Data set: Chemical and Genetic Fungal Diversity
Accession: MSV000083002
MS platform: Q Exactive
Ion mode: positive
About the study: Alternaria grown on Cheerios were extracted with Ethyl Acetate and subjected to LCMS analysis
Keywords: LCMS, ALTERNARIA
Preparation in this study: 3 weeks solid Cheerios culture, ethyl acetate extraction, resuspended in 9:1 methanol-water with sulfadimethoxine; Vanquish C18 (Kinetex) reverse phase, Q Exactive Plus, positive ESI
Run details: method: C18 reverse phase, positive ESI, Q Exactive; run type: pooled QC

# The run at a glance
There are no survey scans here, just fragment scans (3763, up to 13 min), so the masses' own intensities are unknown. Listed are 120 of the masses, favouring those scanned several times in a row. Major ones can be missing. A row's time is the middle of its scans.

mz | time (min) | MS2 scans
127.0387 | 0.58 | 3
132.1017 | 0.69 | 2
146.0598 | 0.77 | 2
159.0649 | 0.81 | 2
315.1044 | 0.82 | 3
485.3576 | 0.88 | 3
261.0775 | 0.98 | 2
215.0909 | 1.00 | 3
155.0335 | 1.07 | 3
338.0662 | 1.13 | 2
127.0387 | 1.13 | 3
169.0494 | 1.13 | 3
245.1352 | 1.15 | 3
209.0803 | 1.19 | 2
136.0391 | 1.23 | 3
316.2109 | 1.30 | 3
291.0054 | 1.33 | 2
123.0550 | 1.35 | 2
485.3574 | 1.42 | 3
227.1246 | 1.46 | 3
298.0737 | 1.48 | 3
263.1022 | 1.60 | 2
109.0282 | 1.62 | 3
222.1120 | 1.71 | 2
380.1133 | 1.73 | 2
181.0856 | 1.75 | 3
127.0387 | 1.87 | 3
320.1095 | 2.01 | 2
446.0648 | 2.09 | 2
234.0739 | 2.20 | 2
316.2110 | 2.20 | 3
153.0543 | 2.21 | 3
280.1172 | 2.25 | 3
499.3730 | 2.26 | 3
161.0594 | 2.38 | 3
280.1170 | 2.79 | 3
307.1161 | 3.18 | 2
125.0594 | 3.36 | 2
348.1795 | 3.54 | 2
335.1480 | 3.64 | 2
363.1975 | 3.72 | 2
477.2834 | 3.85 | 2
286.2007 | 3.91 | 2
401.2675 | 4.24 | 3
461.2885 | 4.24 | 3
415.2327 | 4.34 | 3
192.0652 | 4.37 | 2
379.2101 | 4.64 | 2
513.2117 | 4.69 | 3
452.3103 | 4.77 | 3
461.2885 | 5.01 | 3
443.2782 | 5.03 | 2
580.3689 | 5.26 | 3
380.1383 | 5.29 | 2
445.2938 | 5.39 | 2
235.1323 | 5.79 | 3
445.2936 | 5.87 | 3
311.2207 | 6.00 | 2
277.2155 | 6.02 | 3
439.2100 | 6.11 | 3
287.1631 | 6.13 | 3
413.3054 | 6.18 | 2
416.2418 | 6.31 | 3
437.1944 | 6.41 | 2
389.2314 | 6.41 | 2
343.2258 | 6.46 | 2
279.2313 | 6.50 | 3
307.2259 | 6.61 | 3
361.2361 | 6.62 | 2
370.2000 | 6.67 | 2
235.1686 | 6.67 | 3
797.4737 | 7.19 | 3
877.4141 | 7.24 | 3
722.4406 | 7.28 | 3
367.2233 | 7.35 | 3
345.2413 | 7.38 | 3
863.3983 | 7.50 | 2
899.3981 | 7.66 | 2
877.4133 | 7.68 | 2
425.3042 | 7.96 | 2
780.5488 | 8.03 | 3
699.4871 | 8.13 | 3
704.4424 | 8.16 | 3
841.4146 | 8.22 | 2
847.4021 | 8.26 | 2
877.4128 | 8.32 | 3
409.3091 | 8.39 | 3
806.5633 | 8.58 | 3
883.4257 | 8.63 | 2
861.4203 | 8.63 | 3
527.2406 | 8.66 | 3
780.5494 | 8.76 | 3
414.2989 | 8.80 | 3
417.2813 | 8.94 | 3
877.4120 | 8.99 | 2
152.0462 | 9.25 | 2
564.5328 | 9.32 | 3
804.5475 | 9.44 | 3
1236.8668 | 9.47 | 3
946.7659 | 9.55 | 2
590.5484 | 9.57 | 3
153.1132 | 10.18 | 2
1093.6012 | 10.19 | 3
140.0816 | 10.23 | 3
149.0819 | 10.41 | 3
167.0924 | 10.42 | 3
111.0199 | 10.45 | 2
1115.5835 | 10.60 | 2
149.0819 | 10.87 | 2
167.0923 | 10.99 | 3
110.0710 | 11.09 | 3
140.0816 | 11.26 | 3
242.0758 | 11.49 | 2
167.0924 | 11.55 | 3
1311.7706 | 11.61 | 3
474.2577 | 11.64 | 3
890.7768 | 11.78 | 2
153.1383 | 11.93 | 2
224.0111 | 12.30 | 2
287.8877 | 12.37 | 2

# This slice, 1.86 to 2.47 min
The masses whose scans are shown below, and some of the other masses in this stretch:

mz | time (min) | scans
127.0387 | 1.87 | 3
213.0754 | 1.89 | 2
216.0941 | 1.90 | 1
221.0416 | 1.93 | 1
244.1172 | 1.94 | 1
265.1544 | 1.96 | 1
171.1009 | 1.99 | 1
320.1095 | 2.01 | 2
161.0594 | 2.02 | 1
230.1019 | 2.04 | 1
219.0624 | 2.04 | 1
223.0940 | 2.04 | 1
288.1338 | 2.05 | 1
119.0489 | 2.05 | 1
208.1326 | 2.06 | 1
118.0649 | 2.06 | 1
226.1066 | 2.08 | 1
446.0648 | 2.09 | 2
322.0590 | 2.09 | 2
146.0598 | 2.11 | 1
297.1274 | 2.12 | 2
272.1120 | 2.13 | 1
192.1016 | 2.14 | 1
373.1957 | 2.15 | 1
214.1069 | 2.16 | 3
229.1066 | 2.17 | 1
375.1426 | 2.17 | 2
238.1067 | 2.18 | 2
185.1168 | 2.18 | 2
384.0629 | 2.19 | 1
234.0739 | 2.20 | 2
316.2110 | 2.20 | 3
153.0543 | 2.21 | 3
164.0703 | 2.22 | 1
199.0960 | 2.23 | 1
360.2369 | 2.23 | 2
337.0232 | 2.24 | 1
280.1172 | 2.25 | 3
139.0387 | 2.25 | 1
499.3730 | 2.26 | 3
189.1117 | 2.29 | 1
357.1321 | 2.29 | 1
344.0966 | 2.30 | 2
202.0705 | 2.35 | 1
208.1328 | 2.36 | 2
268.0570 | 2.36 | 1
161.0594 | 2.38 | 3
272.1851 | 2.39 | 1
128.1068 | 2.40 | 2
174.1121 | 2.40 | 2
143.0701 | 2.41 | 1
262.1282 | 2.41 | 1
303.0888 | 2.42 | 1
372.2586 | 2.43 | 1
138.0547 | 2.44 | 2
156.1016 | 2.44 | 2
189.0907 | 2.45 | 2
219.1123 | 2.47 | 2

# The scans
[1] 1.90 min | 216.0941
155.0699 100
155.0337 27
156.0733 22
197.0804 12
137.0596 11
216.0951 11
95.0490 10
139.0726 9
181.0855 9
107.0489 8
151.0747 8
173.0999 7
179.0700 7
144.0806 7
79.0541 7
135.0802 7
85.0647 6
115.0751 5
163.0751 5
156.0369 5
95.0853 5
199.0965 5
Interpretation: C10H15O5+; most likely C10H14O5 as [M+H]+. No structure assigned. What was isolated is the M+1 isotope of that ion.

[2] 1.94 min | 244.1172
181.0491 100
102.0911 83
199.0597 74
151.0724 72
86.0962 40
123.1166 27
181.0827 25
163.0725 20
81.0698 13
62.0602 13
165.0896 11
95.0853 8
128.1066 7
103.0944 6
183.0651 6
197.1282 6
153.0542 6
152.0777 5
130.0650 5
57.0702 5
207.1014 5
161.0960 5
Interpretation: Tentative composition C11H18NO5+.
Annotated peaks: 57.0702 C4H9+ (C7H9NO5 lost) | 81.0698 C6H9+ (C5H9NO5 lost) | 95.0853 C7H11+ (C4H7NO5 lost) | 123.1166 C9H15+ (C2H3NO5 lost) | 153.0542 C8H9O3+ (C3H9NO2 lost) | 181.0491 C9H9O4+ | 183.0651 C9H11O4+ (C2H7NO lost) | 199.0597 C9H11O5+ (C2H7N lost)

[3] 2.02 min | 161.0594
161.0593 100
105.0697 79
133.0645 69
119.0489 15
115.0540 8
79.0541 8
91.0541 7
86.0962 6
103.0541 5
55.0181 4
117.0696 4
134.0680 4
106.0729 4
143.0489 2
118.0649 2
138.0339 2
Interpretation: Composition C10H9O2+; not identified further.
Annotated peaks: 55.0181 C3H3O+ (C7H6O lost) | 79.0541 C6H7+ (C4H2O2 lost) | 91.0541 C7H7+ (C3H2O2 lost) | 103.0541 C8H7+ (C2H2O2 lost) | 105.0697 C8H9+ (C2O2 lost) | 115.0540 C9H7+ (CH2O2 lost) | 117.0696 C9H9+ (CO2 lost) | 119.0489 C8H7O+ (C2H2O lost) | 133.0645 C9H9O+ (CO lost) | 161.0593 C10H9O2+ precursor

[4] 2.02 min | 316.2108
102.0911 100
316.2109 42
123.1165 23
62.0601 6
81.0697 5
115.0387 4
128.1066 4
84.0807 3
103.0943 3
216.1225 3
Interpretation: C16H30NO5+; most likely C16H29NO5 as [M+H]+. No structure assigned. Class: Fatty Acyls.
Chance of each structure for C16H29NO5 [M+H]+: COC(=O)CCC(=O)OCCN1C(C)(C)CC(O)CC1(C)C 11% | CC1(C)CC(OC(=O)CCCC(=O)O)CC(C)(C)N1CCO (in silico) 3% | COC(=O)CCC(=O)OC1CC(C)(C)N(CCO)C(C)(C)C1 (in silico) 3% | not listed 83%
Annotated peaks: 62.0601 C2H8NO+ | 81.0697 C6H9+ | 102.0911 C5H12NO+ | 123.1165 C9H15+ (C7H15NO5 lost) | 316.2109 C16H30NO5+ precursor

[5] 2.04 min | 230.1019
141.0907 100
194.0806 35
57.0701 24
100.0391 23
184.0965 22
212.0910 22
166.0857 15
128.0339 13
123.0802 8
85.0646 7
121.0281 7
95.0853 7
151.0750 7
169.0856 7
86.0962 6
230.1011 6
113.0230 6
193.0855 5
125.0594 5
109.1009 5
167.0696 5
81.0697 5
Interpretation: C10H16NO5+; most likely C10H15NO5 as [M+H]+. No structure assigned.
Annotated peaks: 57.0701 C4H9+ (C6H7NO5 lost) | 81.0697 C6H9+ (C4H7NO5 lost) | 85.0646 C5H9O+ (C5H7NO4 lost) | 86.0962 C5H12N+ (C5H4O5 lost) | 95.0853 C7H11+ (C3H5NO5 lost) | 100.0391 C4H6NO2+ (C6H10O3 lost) | 109.1009 C8H13+ (C2H3NO5 lost) | 113.0230 C5H5O3+ (C5H11NO2 lost) | 121.0281 C7H5O2+ | 123.0802 C8H11O+ (C2H5NO4 lost) | 125.0594 C7H9O2+ (C3H7NO3 lost) | 128.0339 C5H6NO3+ (C5H10O2 lost) | 141.0907 C8H13O2+ (C2H3NO3 lost) | 151.0750 C9H11O2+ (CH5NO3 lost) | 166.0857 C9H12NO2+ (CH2O2 + H2O lost) | 167.0696 C9H11O3+ (CH5NO2 lost) | 169.0856 C9H13O3+ (CH3NO2 lost) | 184.0965 C9H14NO3+ (CH2O2 lost) | 194.0806 C10H12NO3+ (2 H2O lost) | 212.0910 C10H14NO4+ (H2O lost) | 230.1011 C10H16NO5+ precursor

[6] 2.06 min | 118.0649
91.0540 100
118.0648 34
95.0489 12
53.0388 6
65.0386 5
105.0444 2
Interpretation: Composition C8H8N+; not identified further.
Annotated peaks: 53.0388 C4H5+ (C4H3N lost) | 65.0386 C5H5+ (C3H3N lost) | 91.0540 C7H7+ (HCN lost) | 118.0648 C8H8N+ precursor

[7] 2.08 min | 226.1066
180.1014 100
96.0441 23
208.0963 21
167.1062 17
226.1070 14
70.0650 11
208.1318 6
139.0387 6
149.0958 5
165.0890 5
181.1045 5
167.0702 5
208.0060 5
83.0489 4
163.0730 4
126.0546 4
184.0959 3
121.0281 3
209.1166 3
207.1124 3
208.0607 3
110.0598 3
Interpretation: C11H16NO4+; most likely C11H15NO4 as [M+H]+. No structure assigned. Class: Carboxylic acids and derivatives.
Annotated peaks: 70.0650 C4H8N+ (C7H8O4 lost) | 83.0489 C5H7O+ (C6H9NO3 lost) | 96.0441 C5H6NO+ (C6H10O3 lost) | 139.0387 C7H7O3+ (C4H9NO lost) | 149.0958 C10H13O+ (CH3NO3 lost) | 167.0702 C9H11O3+ (C2H5NO lost) | 167.1062 C10H15O2+ (CHNO2 lost) | 180.1014 C10H14NO2+ (CH2O2 lost) | 208.0963 C11H14NO3+ (H2O lost) | 226.1070 C11H16NO4+ precursor

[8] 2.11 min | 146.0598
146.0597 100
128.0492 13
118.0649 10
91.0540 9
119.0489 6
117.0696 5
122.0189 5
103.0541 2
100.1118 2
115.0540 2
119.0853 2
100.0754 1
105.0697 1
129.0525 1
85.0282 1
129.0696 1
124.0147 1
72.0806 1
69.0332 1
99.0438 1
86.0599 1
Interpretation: Composition C9H8NO+; not identified further.
Annotated peaks: 69.0332 C4H5O+ (C5H3N lost) | 91.0540 C7H7+ (C2HNO lost) | 103.0541 C8H7+ (HNCO lost) | 118.0649 C8H8N+ (CO lost) | 119.0489 C8H7O+ (HCN lost) | 128.0492 C9H6N+ (H2O lost) | 146.0597 C9H8NO+ precursor

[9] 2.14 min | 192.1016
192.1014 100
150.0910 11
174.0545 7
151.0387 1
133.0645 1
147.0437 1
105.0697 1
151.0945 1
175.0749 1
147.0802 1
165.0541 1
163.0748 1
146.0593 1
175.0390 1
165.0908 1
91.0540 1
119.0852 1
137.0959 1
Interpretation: Composition C11H14NO2+; not identified further.
Annotated peaks: 91.0540 C7H7+ (C4H7NO2 lost) | 105.0697 C8H9+ (C3H5NO2 lost) | 119.0852 C9H11+ (C2H3NO2 lost) | 133.0645 C9H9O+ (C2H5NO lost) | 137.0959 C9H13O+ (C2HNO lost) | 146.0593 C9H8NO+ (C2H6O lost) | 147.0437 C9H7O2+ (C2H7N lost) | 147.0802 C10H11O+ (CH3NO lost) | 150.0910 C9H12NO+ (C2H2O lost) | 163.0748 C10H11O2+ (CH3N lost) | 165.0908 C10H13O2+ (HCN lost) | 175.0749 C11H11O2+ (NH3 lost) | 192.1014 C11H14NO2+ precursor

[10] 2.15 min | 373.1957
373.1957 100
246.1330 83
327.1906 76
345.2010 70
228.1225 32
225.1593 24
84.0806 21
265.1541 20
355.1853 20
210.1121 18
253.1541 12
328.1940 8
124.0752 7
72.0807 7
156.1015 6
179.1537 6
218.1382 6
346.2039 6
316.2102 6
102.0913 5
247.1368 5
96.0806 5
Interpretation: Composition C17H29N2O7+; not identified further.
Annotated peaks: 72.0807 C4H10N+ | 84.0806 C5H10N+ | 96.0806 C6H10N+ | 102.0913 C5H12NO+ | 124.0752 C7H10NO+ | 156.1015 C8H14NO2+ | 179.1537 C11H19N2+ (C6H10O7 lost) | 210.1121 C11H16NO3+ (C6H13NO4 lost) | 218.1382 C10H20NO4+ (C7H9NO3 lost) | 225.1593 C12H21N2O2+ (C5H8O5 lost) | 228.1225 C11H18NO4+ (C6H11NO3 lost) | 246.1330 C11H20NO5+ (C6H9NO2 lost) | 253.1541 C13H21N2O3+ (C4H8O4 lost) | 265.1541 C14H21N2O3+ (C3H8O4 lost) | 327.1906 C16H27N2O5+ (CH2O2 lost) | 345.2010 C16H29N2O6+ (CO lost) | 355.1853 C17H27N2O6+ (H2O lost) | 373.1957 C17H29N2O7+ precursor

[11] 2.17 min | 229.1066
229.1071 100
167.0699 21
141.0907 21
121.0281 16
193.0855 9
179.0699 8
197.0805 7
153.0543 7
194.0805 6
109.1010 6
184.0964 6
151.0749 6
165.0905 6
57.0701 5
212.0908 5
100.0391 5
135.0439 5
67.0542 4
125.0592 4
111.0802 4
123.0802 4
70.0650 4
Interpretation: Best formula C11H16O5 as [M+H]+; not identified further.
Annotated peaks: 57.0701 C4H9+ (C7H8O5 lost) | 67.0542 C5H7+ (C6H10O5 lost) | 109.1010 C8H13+ (C3H4O5 lost) | 111.0802 C7H11O+ (C4H6O4 lost) | 121.0281 C7H5O2+ | 123.0802 C8H11O+ (C3H6O4 lost) | 125.0592 C7H9O2+ (C4H8O3 lost) | 135.0439 C8H7O2+ | 141.0907 C8H13O2+ (C3H4O3 lost) | 151.0749 C9H11O2+ (C2H6O3 lost) | 153.0543 C8H9O3+ (C3H8O2 lost) | 165.0905 C10H13O2+ (CH2O2 + H2O lost) | 167.0699 C9H11O3+ (C2H6O2 lost) | 179.0699 C10H11O3+ | 193.0855 C11H13O3+ (2 H2O lost) | 197.0805 C10H13O4+ (CH4O lost) | 229.1071 C11H17O5+ precursor

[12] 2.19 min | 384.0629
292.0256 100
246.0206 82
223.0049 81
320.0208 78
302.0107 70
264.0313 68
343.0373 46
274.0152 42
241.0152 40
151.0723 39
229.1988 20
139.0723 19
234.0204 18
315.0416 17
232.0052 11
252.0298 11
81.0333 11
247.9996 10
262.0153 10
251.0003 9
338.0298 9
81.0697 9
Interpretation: Small ions: 81.0697 C6H9+, 81.0333 C5H5O+.

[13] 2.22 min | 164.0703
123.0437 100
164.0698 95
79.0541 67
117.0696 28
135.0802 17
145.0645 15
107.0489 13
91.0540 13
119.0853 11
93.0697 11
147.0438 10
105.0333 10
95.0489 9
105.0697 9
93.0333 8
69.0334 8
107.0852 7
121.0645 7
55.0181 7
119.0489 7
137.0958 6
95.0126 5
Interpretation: Composition C9H10NO2+; not identified further.
Annotated peaks: 55.0181 C3H3O+ (C6H7NO lost) | 69.0334 C4H5O+ (C5H5NO lost) | 79.0541 C6H7+ (C3H3NO2 lost) | 91.0540 C7H7+ (C2H3NO2 lost) | 93.0333 C6H5O+ (C3H5NO lost) | 93.0697 C7H9+ (C2HNO2 lost) | 95.0126 C5H3O2+ (C4H7N lost) | 95.0489 C6H7O+ (C3H3NO lost) | 105.0333 C7H5O+ (C2H5NO lost) | 105.0697 C8H9+ (CHNO2 lost) | 107.0489 C7H7O+ (C2H3NO lost) | 119.0489 C8H7O+ (CH3NO lost) | 121.0645 C8H9O+ (HNCO lost) | 123.0437 C7H7O2+ (C2H3N lost) | 147.0438 C9H7O2+ (NH3 lost) | 164.0698 C9H10NO2+ precursor

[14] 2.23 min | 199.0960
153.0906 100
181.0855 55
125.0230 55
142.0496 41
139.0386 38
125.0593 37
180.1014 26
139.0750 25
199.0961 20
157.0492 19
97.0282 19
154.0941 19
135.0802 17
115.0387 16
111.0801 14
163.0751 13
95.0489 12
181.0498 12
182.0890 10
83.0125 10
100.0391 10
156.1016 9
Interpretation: C10H15O4+; most likely C10H14O4 as [M+H]+. No structure assigned.
Annotated peaks: 83.0125 C4H3O2+ (C6H12O2 lost) | 95.0489 C6H7O+ (C4H8O3 lost) | 97.0282 C5H5O2+ (C5H10O2 lost) | 111.0801 C7H11O+ (C3H4O3 lost) | 115.0387 C5H7O3+ (C5H8O lost) | 125.0230 C6H5O3+ (C4H10O lost) | 125.0593 C7H9O2+ (C3H6O2 lost) | 135.0802 C9H11O+ (CH2O2 + H2O lost) | 139.0386 C7H7O3+ (C3H8O lost) | 139.0750 C8H11O2+ (C2H4O2 lost) | 153.0906 C9H13O2+ (CH2O2 lost) | 157.0492 C7H9O4+ (C3H6 lost) | 163.0751 C10H11O2+ (2 H2O lost) | 181.0855 C10H13O3+ (H2O lost) | 199.0961 C10H15O4+ precursor

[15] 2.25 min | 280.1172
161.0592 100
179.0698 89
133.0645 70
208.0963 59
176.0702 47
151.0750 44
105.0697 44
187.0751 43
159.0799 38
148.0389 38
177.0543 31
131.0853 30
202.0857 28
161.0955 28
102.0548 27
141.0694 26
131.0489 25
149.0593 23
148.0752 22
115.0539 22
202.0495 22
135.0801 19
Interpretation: Composition C14H18NO5+; not identified further.
Chance of each structure: C=C1C(O)C2(C(=O)N1OC)C(=CCC)C=CC(=O)C2O as [M+H]+ 32% | CCC=C1C=CC(=O)C(O)C12C(=O)N(OC)C1(C)OC21 as [M+H]+ 8% | CC=CC1C=CC(=O)C(O)C12C(=O)N(OC)C(C)(O)C2O as [M+H-H2O]+ 4% | not listed 56%
Annotated peaks: 102.0548 C4H8NO2+ (C10H10O3 lost) | 105.0697 C8H9+ (C6H9NO5 lost) | 115.0539 C9H7+ (C5H11NO5 lost) | 131.0489 C9H7O+ (C5H11NO4 lost) | 131.0853 C10H11+ (C4H7NO5 lost) | 133.0645 C9H9O+ (C5H9NO4 lost) | 135.0801 C9H11O+ (C5H7NO4 lost) | 141.0694 C11H9+ (C3H9NO5 lost) | 148.0389 C8H6NO2+ (C6H12O3 lost) | 148.0752 C9H10NO+ (C5H8O4 lost) | 149.0593 C9H9O2+ (C5H9NO3 lost) | 151.0750 C9H11O2+ (C5H7NO3 lost) | 159.0799 C11H11O+ (C3H7NO4 lost) | 161.0592 C10H9O2+ (C4H9NO3 lost) | 161.0955 C11H13O+ (C3H5NO4 lost) | 176.0702 C10H10NO2+ (C4H8O3 lost) | 177.0543 C10H9O3+ (C4H9NO2 lost) | 179.0698 C10H11O3+ (C4H7NO2 lost) | 187.0751 C12H11O2+ (C2H7NO3 lost) | 202.0495 C11H8NO3+ | 202.0857 C12H12NO2+ (C2H6O3 lost) | 208.0963 C11H14NO3+ (C3H4O2 lost)

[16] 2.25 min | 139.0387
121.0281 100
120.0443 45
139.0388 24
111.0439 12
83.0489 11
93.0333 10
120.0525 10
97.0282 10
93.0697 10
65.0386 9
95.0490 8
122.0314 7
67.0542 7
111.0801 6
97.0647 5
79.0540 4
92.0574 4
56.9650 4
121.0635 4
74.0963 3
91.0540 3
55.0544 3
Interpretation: C7H7O3+; most likely C7H6O3 as [M+H]+. No structure assigned.
Chance of each structure for C7H6O3 [M+H]+: 3-(furan-2-yl)prop-2-enoic acid, O=C(O)C=Cc1ccco1 7% | 5-(2-oxopropylidene)furan-2-one, CC(=O)C=C1C=CC(=O)O1 5% | not listed 88%
Annotated peaks: 65.0386 C5H5+ (C2H2O3 lost) | 67.0542 C5H7+ (C2O3 lost) | 83.0489 C5H7O+ (C2O2 lost) | 93.0333 C6H5O+ (CH2O2 lost) | 95.0490 C6H7O+ (CO2 lost) | 97.0282 C5H5O2+ (C2H2O lost) | 111.0439 C6H7O2+ (CO lost) | 121.0281 C7H5O2+ (H2O lost) | 139.0388 C7H7O3+ precursor

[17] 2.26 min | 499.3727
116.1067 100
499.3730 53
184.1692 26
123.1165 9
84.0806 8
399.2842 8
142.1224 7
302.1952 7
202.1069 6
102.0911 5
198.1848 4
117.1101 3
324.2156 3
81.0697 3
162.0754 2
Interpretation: C27H51N2O6+; most likely C27H50N2O6 as [M+H]+. No structure assigned.
Annotated peaks: 84.0806 C5H10N+ | 102.0911 C5H12NO+ | 116.1067 C6H14NO+ | 123.1165 C9H15+ | 142.1224 C8H16NO+ | 184.1692 C11H22NO+ | 198.1848 C12H24NO+ | 202.1069 C9H16NO4+ | 302.1952 C15H28NO5+ (C12H23NO lost) | 399.2842 C21H39N2O5+ (C6H12O lost) | 499.3730 C27H51N2O6+ precursor

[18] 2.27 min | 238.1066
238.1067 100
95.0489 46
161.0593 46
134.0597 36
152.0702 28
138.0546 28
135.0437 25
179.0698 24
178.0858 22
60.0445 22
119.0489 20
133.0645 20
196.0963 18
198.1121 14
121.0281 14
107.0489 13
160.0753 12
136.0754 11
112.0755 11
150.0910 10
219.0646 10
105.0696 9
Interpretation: Composition C12H16NO4+; not identified further.
Annotated peaks: 60.0445 C2H6NO+ (C10H10O3 lost) | 95.0489 C6H7O+ (C6H9NO3 lost) | 105.0696 C8H9+ (C4H7NO4 lost) | 107.0489 C7H7O+ (C5H9NO3 lost) | 112.0755 C6H10NO+ (C6H6O3 lost) | 119.0489 C8H7O+ (C4H9NO3 lost) | 121.0281 C7H5O2+ (C5H11NO2 lost) | 133.0645 C9H9O+ (C3H7NO3 lost) | 134.0597 C8H8NO+ (C4H8O3 lost) | 135.0437 C8H7O2+ (C4H9NO2 lost) | 136.0754 C8H10NO+ (C4H6O3 lost) | 138.0546 C7H8NO2+ (C5H8O2 lost) | 150.0910 C9H12NO+ (C3H4O3 lost) | 152.0702 C8H10NO2+ (C4H6O2 lost) | 160.0753 C10H10NO+ (C2H6O3 lost) | 161.0593 C10H9O2+ (C2H7NO2 lost) | 178.0858 C10H12NO2+ (C2H4O2 lost) | 179.0698 C10H11O3+ (C2H5NO lost) | 196.0963 C10H14NO3+ (C2H2O lost) | 238.1067 C12H16NO4+ precursor

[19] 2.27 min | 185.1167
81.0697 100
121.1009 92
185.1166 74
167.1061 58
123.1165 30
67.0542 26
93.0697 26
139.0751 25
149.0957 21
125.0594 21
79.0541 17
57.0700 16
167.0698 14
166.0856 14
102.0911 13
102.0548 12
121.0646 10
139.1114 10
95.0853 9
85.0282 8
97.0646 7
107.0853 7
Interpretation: C10H17O3+; most likely C10H16O3 as [M+H]+. No structure assigned.
Annotated peaks: 57.0700 C4H9+ (C6H8O3 lost) | 67.0542 C5H7+ (C5H10O3 lost) | 79.0541 C6H7+ (C4H10O3 lost) | 81.0697 C6H9+ (C4H8O3 lost) | 85.0282 C4H5O2+ (C6H12O lost) | 93.0697 C7H9+ (C3H8O3 lost) | 95.0853 C7H11+ (C3H6O3 lost) | 97.0646 C6H9O+ (C4H8O2 lost) | 107.0853 C8H11+ (C2H6O3 lost) | 121.0646 C8H9O+ | 121.1009 C9H13+ (CH2O2 + H2O lost) | 123.1165 C9H15+ (CH2O3 lost) | 125.0594 C7H9O2+ (C3H8O lost) | 139.0751 C8H11O2+ (C2H6O lost) | 139.1114 C9H15O+ (CH2O2 lost) | 149.0957 C10H13O+ (2 H2O lost) | 167.1061 C10H15O2+ (H2O lost) | 185.1166 C10H17O3+ precursor

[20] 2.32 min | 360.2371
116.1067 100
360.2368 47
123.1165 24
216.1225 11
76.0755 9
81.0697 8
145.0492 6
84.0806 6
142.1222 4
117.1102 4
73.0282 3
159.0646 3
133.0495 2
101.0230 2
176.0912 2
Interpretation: C18H34NO6+; most likely C18H33NO6 as [M+H]+. No structure assigned.
Annotated peaks: 76.0755 C3H10NO+ | 81.0697 C6H9+ | 84.0806 C5H10N+ | 116.1067 C6H14NO+ | 123.1165 C9H15+ | 142.1222 C8H16NO+ | 145.0492 C6H9O4+ | 216.1225 C10H18NO4+ (C8H16O2 lost) | 360.2368 C18H34NO6+ precursor

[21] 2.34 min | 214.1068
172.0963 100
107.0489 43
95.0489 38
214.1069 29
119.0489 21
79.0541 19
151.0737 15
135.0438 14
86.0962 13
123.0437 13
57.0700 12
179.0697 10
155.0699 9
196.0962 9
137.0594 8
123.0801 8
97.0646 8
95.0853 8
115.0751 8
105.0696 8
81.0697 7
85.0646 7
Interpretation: Composition C10H16NO4+; not identified further.
Annotated peaks: 57.0700 C4H9+ (C6H7NO4 lost) | 79.0541 C6H7+ (C4H9NO4 lost) | 81.0697 C6H9+ (C4H7NO4 lost) | 85.0646 C5H9O+ (C5H7NO3 lost) | 95.0489 C6H7O+ (C4H9NO3 lost) | 95.0853 C7H11+ (C3H5NO4 lost) | 97.0646 C6H9O+ (C4H7NO3 lost) | 105.0696 C8H9+ (C2H7NO4 lost) | 107.0489 C7H7O+ (C3H9NO3 lost) | 115.0751 C6H11O2+ (C4H5NO2 lost) | 119.0489 C8H7O+ | 123.0437 C7H7O2+ (C3H9NO2 lost) | 123.0801 C8H11O+ (C2H5NO3 lost) | 135.0438 C8H7O2+ | 137.0594 C8H9O2+ (C2H7NO2 lost) | 155.0699 C8H11O3+ (C2H5NO lost) | 172.0963 C8H14NO3+ (C2H2O lost) | 179.0697 C10H11O3+ (H2O + NH3 lost) | 196.0962 C10H14NO3+ (H2O lost) | 214.1069 C10H16NO4+ precursor

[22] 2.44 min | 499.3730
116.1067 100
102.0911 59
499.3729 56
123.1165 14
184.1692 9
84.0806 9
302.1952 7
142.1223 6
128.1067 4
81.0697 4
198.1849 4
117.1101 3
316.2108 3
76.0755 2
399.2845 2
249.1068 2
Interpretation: C27H51N2O6+; most likely C27H50N2O6 as [M+H]+. No structure assigned.
Annotated peaks: 81.0697 C6H9+ | 84.0806 C5H10N+ | 102.0911 C5H12NO+ | 116.1067 C6H14NO+ | 123.1165 C9H15+ | 128.1067 C7H14NO+ | 142.1223 C8H16NO+ | 184.1692 C11H22NO+ | 302.1952 C15H28NO5+ (C12H23NO lost) | 499.3729 C27H51N2O6+ precursor

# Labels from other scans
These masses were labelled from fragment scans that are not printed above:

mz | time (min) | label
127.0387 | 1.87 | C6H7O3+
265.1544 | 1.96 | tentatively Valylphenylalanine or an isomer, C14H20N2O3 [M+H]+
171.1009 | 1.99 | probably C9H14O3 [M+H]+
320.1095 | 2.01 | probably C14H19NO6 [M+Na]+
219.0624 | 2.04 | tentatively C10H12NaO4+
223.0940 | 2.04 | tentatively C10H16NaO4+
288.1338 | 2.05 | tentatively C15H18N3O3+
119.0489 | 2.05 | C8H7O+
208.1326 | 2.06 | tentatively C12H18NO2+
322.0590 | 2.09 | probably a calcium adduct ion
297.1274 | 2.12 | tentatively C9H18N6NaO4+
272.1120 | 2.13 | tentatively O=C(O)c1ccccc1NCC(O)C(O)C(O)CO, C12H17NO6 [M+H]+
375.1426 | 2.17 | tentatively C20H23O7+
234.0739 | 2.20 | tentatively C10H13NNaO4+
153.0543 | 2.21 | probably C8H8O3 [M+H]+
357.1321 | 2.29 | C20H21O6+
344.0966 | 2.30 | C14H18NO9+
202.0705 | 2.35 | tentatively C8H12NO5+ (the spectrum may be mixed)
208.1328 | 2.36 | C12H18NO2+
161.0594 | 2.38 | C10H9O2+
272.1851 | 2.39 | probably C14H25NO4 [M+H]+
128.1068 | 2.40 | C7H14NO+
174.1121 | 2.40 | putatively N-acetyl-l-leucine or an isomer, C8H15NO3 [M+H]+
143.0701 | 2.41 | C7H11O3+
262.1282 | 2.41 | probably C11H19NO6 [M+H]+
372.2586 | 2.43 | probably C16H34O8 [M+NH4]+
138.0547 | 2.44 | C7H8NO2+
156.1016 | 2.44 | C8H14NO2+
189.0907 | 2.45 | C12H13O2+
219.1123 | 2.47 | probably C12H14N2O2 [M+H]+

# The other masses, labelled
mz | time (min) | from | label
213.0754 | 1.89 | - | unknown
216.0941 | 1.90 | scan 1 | perhaps an isotope peak of C10H15O5+
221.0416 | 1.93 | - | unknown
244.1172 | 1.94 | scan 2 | tentatively C11H18NO5+
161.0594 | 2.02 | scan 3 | C10H9O2+
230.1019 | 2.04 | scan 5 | probably C10H15NO5 [M+H]+
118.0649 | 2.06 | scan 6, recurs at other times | C8H8N+ (perhaps background, or a peak's tail)
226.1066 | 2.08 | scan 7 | probably C11H15NO4 [M+H]+
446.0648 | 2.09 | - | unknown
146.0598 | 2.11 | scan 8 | C9H8NO+
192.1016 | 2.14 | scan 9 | C11H14NO2+
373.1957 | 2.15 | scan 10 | C17H29N2O7+
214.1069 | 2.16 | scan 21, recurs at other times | C10H16NO4+ (perhaps background, or a peak's tail)
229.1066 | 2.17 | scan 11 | probably C11H16O5 [M+H]+
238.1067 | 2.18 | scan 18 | C12H16NO4+
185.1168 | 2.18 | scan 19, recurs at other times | probably C10H16O3 [M+H]+ (perhaps background, or a peak's tail)
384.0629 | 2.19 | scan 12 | unknown
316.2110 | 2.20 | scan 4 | probably C16H29NO5 [M+H]+
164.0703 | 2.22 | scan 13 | C9H10NO2+
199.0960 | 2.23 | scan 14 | probably C10H14O4 [M+H]+
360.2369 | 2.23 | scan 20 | probably C18H33NO6 [M+H]+
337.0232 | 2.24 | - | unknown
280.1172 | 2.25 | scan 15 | C14H18NO5+
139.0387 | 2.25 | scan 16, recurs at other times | probably C7H6O3 [M+H]+ (perhaps background, or a peak's tail)
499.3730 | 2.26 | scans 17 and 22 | probably C27H50N2O6 [M+H]+
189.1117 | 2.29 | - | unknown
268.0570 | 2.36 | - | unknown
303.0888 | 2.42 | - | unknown